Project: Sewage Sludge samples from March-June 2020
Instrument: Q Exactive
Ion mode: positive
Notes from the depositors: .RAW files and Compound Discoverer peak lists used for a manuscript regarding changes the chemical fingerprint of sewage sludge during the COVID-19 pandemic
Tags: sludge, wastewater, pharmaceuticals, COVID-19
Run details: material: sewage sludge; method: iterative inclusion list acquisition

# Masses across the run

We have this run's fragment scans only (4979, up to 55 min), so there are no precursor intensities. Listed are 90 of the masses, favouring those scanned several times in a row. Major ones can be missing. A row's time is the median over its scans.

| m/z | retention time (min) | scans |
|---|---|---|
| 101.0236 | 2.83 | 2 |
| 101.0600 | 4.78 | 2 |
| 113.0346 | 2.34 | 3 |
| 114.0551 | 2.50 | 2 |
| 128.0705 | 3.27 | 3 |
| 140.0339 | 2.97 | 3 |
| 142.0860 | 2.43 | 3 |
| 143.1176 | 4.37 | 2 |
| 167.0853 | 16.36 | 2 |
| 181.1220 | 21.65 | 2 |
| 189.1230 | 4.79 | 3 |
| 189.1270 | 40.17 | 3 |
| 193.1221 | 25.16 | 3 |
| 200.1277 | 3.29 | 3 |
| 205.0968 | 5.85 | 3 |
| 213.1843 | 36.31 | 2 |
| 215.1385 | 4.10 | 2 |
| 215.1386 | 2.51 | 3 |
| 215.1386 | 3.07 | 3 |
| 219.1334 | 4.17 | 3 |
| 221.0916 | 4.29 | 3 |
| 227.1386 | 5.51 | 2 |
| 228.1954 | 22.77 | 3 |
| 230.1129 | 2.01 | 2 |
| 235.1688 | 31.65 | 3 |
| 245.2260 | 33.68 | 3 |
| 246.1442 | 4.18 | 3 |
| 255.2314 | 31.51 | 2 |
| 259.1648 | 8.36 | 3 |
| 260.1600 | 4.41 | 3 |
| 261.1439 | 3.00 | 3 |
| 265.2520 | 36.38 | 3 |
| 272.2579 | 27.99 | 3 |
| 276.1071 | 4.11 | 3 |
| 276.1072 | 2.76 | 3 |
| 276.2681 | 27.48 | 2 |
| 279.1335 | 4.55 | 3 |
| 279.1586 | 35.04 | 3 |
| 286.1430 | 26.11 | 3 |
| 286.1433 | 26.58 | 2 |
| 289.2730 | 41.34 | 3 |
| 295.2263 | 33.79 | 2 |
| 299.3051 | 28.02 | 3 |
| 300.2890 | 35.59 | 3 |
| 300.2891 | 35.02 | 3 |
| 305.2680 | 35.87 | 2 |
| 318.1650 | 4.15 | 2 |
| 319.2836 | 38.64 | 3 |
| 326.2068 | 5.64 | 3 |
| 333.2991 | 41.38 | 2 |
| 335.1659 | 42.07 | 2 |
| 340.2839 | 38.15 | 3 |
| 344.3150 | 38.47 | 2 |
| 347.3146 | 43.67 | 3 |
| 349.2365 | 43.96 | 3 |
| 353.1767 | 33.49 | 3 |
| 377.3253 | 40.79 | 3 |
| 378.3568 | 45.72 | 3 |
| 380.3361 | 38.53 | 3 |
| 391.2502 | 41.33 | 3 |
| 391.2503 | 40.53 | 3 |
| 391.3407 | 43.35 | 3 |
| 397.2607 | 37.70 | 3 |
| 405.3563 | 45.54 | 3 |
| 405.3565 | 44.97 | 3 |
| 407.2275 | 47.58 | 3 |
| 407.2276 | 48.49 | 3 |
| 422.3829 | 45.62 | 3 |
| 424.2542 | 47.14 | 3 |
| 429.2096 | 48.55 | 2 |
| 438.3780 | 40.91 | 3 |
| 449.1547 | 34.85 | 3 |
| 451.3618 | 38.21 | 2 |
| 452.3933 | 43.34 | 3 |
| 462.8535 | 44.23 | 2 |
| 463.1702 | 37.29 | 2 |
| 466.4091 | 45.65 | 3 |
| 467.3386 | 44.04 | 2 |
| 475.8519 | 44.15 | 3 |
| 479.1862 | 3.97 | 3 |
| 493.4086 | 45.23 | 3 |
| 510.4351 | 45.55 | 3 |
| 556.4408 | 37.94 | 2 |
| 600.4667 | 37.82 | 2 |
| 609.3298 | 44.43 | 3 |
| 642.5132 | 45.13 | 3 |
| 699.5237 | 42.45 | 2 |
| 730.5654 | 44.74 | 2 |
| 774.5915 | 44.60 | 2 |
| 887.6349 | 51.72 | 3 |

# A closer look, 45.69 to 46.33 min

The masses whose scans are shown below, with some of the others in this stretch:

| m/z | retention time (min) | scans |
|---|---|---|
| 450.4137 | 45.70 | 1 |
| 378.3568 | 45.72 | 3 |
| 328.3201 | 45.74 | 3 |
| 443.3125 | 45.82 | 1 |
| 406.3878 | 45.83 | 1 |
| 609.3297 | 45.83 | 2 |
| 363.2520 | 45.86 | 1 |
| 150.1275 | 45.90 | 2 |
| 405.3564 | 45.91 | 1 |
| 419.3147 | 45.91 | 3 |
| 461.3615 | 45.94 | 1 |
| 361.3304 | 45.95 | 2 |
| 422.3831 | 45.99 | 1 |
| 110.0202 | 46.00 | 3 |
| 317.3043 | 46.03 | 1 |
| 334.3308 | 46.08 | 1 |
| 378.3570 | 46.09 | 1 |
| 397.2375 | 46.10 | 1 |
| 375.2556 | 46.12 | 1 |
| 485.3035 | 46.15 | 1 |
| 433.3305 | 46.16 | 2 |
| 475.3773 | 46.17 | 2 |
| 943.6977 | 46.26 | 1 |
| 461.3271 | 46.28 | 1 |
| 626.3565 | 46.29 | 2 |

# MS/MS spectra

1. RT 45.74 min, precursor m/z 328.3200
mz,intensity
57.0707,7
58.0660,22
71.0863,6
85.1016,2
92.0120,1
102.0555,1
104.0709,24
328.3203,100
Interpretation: [M+H]+ of C20H41NO2; probably carboxymethyl-hexadecyl-dimethylazanium, CCCCCCCCCCCCCCCC[N+](C)(C)CC(=O)[O-] or a near isomer. (p = 0.81).
Annotated peaks:
  57.0707: C4H9+
  58.0660: C3H8N+
  71.0863: C5H11+
  85.1016: C6H13+
  102.0555: C4H8NO2+
  104.0709: C4H10NO2+
  328.3203: C20H42NO2+ precursor

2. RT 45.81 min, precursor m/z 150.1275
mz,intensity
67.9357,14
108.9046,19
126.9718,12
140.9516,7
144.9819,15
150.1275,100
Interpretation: Tentative composition C10H16N+.

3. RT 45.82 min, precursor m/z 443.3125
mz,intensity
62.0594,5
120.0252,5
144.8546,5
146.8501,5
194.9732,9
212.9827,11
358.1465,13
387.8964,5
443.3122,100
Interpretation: Ion formula C23H48KO5+; adduct and structure open. This ion alone may not settle the call.

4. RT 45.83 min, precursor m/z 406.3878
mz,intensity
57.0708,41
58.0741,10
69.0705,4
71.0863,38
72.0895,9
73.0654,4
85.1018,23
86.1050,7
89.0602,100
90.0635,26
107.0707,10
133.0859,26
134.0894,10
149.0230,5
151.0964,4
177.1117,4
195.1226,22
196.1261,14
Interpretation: [M+NH4]+ of C23H48O4; a weak lead is 2-[2-(2-heptadecoxyethoxy)ethoxy]ethanol, CCCCCCCCCCCCCCCCCOCCOCCOCCO or something close to it. (p = 0.68).
Annotated peaks:
  57.0708: C4H9+
  71.0863: C5H11+
  85.1018: C6H13+
  107.0707: C4H11O3+

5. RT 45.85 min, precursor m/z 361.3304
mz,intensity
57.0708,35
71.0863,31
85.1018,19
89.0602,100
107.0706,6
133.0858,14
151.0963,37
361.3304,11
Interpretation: Ion C21H45O4+, likely [M+H]+ of C21H44O4; structure open. (p = 0.99). Likely class: Organooxygen compounds.
Annotated peaks:
  57.0708: C4H9+
  71.0863: C5H11+
  85.1018: C6H13+
  107.0706: C4H11O3+
  151.0963: C6H15O4+
  361.3304: C21H45O4+ precursor
Chance of each structure for C21H44O4 [M+H]+:
  2-[2-(2-pentadecoxyethoxy)ethoxy]ethanol, CCCCCCCCCCCCCCCOCCOCCOCCO 60%
  something else 40%

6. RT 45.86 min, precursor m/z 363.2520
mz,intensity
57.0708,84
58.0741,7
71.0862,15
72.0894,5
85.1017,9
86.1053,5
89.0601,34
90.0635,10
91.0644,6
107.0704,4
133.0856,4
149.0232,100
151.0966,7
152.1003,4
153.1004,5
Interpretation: Ion C22H35O4+, likely [M+H]+ of C22H34O4; structure open. (p = 0.97). Likely class: Benzene and substituted derivatives.
Annotated peaks:
  57.0708: C4H9+
  71.0862: C5H11+
  85.1017: C6H13+
  149.0232: C8H5O3+
  151.0966: C6H15O4+
Chance of each structure for C22H34O4 [M+H]+:
  Diisoheptyl phthalate, CC(C)CCCCOC(=O)c1ccccc1C(=O)OCCCCC(C)C 25%
  Diheptyl phthalate, CCCCCCCOC(=O)c1ccccc1C(=O)OCCCCCCC 10%
  bis(2-ethylpentyl) benzene-1,2-dicarboxylate, CCCC(CC)COC(=O)c1ccccc1C(=O)OCC(CC)CCC 3%
  bis(2,4-dimethylpentan-3-yl) benzene-1,2-dicarboxylate, CC(C)C(OC(=O)c1ccccc1C(=O)OC(C(C)C)C(C)C)C(C)C 3%
  bis(3-ethylpentan-3-yl) benzene-1,2-dicarboxylate, CCC(CC)(CC)OC(=O)c1ccccc1C(=O)OC(CC)(CC)CC 3%
  something else 56%

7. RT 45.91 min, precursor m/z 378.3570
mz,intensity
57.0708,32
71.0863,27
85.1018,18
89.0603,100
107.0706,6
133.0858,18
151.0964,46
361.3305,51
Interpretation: [M+NH4]+ of C21H44O4; a weak lead is 2-[2-(2-pentadecoxyethoxy)ethoxy]ethanol, CCCCCCCCCCCCCCCOCCOCCOCCO or something close to it. (p = 0.64). Likely class: Organooxygen compounds.
Annotated peaks:
  57.0708: C4H9+
  71.0863: C5H11+
  85.1018: C6H13+
  107.0706: C4H11O3+
  151.0964: C6H15O4+

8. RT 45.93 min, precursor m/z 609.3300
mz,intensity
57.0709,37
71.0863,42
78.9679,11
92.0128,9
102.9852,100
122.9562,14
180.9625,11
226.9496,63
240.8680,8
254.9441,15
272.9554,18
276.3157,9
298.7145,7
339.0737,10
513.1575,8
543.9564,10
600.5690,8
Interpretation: Tentative composition C30H57O6S3+. (p = 0.57).
Annotated peaks:
  57.0709: C4H9+
  71.0863: C5H11+
  78.9679: CH3S2+
  102.9852: C3H3O2S+
  122.9562: C2H3O2S2+
  180.9625: C4H5O4S2+

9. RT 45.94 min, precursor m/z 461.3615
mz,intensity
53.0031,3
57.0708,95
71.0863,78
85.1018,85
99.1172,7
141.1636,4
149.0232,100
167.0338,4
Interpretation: [M+H]+ of C29H48O4; a weak lead is CC(C)CCCCCCCCOC(=O)c1ccccc1C(=O)OCCCCCCCC(C)C or something close to it. (p = 0.51). Likely class: Benzene and substituted derivatives.
Annotated peaks:
  57.0708: C4H9+
  71.0863: C5H11+
  85.1018: C6H13+
  99.1172: C7H15+
  149.0232: C8H5O3+
  167.0338: C8H7O4+
Chance of each structure for C29H48O4 [M+H]+:
  CC(C)CCCCCCCCOC(=O)c1ccccc1C(=O)OCCCCCCCC(C)C 16%
  1-O-decyl 2-O-undecyl benzene-1,2-dicarboxylate, CCCCCCCCCCCOC(=O)c1ccccc1C(=O)OCCCCCCCCCC 8%
  CC(C)CCCCCCCCCCOC(=O)c1ccccc1C(=O)OCCCCCC(C)C 5%
  1-O-decyl 2-O-(9-methyldecyl) benzene-1,2-dicarboxylate, CCCCCCCCCCOC(=O)c1ccccc1C(=O)OCCCCCCCCC(C)C 4%
  2-O-(8-methylnonyl) 1-O-undecyl benzene-1,2-dicarboxylate, CCCCCCCCCCCOC(=O)c1ccccc1C(=O)OCCCCCCCC(C)C 3%
  something else 64%

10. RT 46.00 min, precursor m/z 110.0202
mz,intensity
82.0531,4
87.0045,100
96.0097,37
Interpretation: Reads as inorganic or metal-containing ion. (p = 0.92)

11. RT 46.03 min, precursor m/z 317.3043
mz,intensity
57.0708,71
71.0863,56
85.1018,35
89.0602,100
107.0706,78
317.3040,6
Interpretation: Ion C19H41O3+, likely [M+H]+ of C19H40O3; structure open. (p = 0.96).
Annotated peaks:
  57.0708: C4H9+
  71.0863: C5H11+
  85.1018: C6H13+
  107.0706: C4H11O3+
  317.3040: C19H41O3+ precursor
Chance of each structure for C19H40O3 [M+H]+:
  2-(2-pentadecoxyethoxy)ethanol, CCCCCCCCCCCCCCCOCCOCCO 25%
  CC(C)CCCCCCCCCCCCOCCOCCO (in silico) 4%
  2-[2-(3,7,11-trimethyldodecoxy)ethoxy]ethanol, CC(C)CCCC(C)CCCC(C)CCOCCOCCO 3%
  something else 68%

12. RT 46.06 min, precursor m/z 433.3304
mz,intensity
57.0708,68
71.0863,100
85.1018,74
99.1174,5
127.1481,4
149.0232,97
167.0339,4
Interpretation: Ion C27H45O4+, likely [M+H]+ of C27H44O4; structure open. (p = 0.92).
Annotated peaks:
  57.0708: C4H9+
  71.0863: C5H11+
  85.1018: C6H13+
  99.1174: C7H15+
  149.0232: C8H5O3+
Chance of each structure for C27H44O4 [M+H]+:
  CC(C)CCCCCCCOC(=O)c1ccccc1C(=O)OCCCCCCC(C)C 14%
  2-O-decyl 1-O-nonyl benzene-1,2-dicarboxylate, CCCCCCCCCCOC(=O)c1ccccc1C(=O)OCCCCCCCCC 9%
  something else 77%

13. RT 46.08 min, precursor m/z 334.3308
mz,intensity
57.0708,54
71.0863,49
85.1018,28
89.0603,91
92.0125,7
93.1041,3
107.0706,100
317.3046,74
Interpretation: Elutes with scan 11, and together they fit one molecule, C19H40O3, as [M+H]+ there and [M+NH4]+ here. So this ion is probably C19H44NO3+.
Annotated peaks:
  57.0708: C4H9+
  71.0863: C5H11+
  85.1018: C6H13+
  107.0706: C4H11O3+
Chance of each structure for C19H40O3 [M+NH4]+:
  2-(2-pentadecoxyethoxy)ethanol, CCCCCCCCCCCCCCCOCCOCCO 38%
  CC(C)CCCCCCCCCCCCOCCOCCO (in silico) 6%
  2-[2-(3,7,11-trimethyldodecoxy)ethoxy]ethanol, CC(C)CCCC(C)CCCC(C)CCOCCOCCO 4%
  something else 52%

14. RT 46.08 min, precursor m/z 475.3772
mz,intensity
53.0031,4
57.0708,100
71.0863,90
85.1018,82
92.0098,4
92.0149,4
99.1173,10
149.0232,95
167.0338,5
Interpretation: Ion C30H51O4+, likely [M+H]+ of C30H50O4; structure open. (p = 0.88).
Annotated peaks:
  57.0708: C4H9+
  71.0863: C5H11+
  85.1018: C6H13+
  99.1173: C7H15+
  149.0232: C8H5O3+
  167.0338: C8H7O4+
Chance of each structure for C30H50O4 [M+H]+:
  bis(9-methyldecyl) benzene-1,2-dicarboxylate, CC(C)CCCCCCCCOC(=O)c1ccccc1C(=O)OCCCCCCCCC(C)C 15%
  Diundecyl phthalate, CCCCCCCCCCCOC(=O)c1ccccc1C(=O)OCCCCCCCCCCC 7%
  bis(3,7,7-trimethyloctyl) benzene-1,2-dicarboxylate, CC(CCCC(C)(C)C)CCOC(=O)c1ccccc1C(=O)OCCC(C)CCCC(C)(C)C 5%
  something else 73%

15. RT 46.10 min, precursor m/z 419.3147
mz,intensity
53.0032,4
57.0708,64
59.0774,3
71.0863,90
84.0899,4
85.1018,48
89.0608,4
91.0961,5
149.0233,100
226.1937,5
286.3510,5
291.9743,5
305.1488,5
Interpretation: Low-mass fragments fit 149.0233 C8H5O3+, 85.1018 C6H13+. Possible markers: 149.0233 (phthalate).

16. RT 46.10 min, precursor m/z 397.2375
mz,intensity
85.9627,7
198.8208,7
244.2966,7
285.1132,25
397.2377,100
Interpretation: Ion C20H38NaO4S+, likely [M+Na]+ of C20H38O4S; structure open. This ion alone may not settle the call. (p = 0.92).
Annotated peaks:
  285.1132: C12H22NaO4S+
  397.2377: C20H38NaO4S+ precursor

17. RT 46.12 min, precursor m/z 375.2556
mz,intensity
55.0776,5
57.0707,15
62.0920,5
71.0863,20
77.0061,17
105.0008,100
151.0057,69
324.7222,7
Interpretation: Appears at about the same time as scan 16, and together they fit one molecule, C20H38O4S, as [M+Na]+ there and [M+H]+ here. The ion is then C20H39O4S+.
Annotated peaks:
  57.0707: C4H9+
  71.0863: C5H11+
  77.0061: C2H5OS+
  105.0008: C3H5O2S+
  151.0057: C4H7O4S+

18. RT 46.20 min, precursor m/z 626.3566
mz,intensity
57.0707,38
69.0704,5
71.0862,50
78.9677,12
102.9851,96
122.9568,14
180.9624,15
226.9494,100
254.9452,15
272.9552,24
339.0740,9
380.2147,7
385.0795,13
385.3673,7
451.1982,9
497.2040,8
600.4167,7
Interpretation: Tentative composition C30H60NO6S3+. (p = 0.54).
Annotated peaks:
  57.0707: C4H9+
  69.0704: C5H9+
  71.0862: C5H11+
  78.9677: CH3S2+
  102.9851: C3H3O2S+
  122.9568: C2H3O2S2+
  180.9624: C4H5O4S2+
Chance of each structure for C30H56O6S3 [M+NH4]+:
  CCCCC(CC)COC(=O)CSSC(SCC(=O)OCC(CC)CCCC)C(=O)OCC(CC)CCCC (in silico) 13%
  something else 87%

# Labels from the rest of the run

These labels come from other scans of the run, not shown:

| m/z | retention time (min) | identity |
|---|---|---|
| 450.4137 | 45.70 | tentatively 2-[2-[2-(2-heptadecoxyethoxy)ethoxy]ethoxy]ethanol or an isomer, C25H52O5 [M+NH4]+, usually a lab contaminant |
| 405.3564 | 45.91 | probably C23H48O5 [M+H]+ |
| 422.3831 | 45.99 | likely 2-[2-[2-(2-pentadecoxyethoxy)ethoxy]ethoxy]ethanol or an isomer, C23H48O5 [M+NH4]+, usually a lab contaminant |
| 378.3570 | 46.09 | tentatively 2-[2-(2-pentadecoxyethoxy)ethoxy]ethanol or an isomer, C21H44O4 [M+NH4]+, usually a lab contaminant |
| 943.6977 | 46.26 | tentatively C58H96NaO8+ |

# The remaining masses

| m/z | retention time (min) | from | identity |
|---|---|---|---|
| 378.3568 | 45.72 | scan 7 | tentatively 2-[2-(2-pentadecoxyethoxy)ethoxy]ethanol or an isomer, C21H44O4 [M+NH4]+, usually a lab contaminant |
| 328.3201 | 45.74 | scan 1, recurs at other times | likely carboxymethyl-hexadecyl-dimethylazanium or an isomer, C20H41NO2 [M+H]+, usually a lab contaminant (perhaps background, or a peak's tail) |
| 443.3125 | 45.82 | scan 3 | probably C23H48KO5+ |
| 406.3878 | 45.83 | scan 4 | tentatively 2-[2-(2-heptadecoxyethoxy)ethoxy]ethanol or an isomer, C23H48O4 [M+NH4]+, usually a lab contaminant |
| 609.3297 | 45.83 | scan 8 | tentatively C30H57O6S3+ |
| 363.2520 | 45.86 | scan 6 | probably C22H34O4 [M+H]+ |
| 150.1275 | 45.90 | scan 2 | tentatively C10H16N+ |
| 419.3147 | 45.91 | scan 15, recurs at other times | unknown (perhaps background, or a peak's tail) |
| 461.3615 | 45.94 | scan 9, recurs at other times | tentatively CC(C)CCCCCCCCOC(=O)c1ccccc1C(=O)OCCCCCCCC(C)C or an isomer, C29H48O4 [M+H]+, usually a lab contaminant (perhaps background, or a peak's tail) |
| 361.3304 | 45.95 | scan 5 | probably C21H44O4 [M+H]+ |
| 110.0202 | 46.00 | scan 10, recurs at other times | probably an inorganic or metal-containing ion (perhaps background, or a peak's tail) |
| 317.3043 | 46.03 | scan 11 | probably C19H40O3 [M+H]+ |
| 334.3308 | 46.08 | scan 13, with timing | probably [M+NH4]+ of the molecule that gives 317.3043 (C19H40O3) |
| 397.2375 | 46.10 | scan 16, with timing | probably [M+Na]+ of the molecule that gives 375.2556 (C20H38O4S) |
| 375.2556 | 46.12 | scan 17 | probably C20H38O4S [M+H]+ |
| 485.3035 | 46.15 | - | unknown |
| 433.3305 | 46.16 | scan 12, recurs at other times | probably C27H44O4 [M+H]+ (perhaps background, or a peak's tail) |
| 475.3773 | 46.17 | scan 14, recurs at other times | probably C30H50O4 [M+H]+ (perhaps background, or a peak's tail) |
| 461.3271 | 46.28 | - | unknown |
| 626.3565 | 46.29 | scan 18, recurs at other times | tentatively C30H60NO6S3+ (perhaps background, or a peak's tail) |

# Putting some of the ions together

- At 46.03 min, 2 masses probably come from one molecule, C19H40O3: 317.3043 [M+H]+ and 334.3308 [M+NH4]+.
- At 46.12 min, 2 masses probably come from one molecule, C20H38O4S: 375.2556 [M+H]+ and 397.2375 [M+Na]+.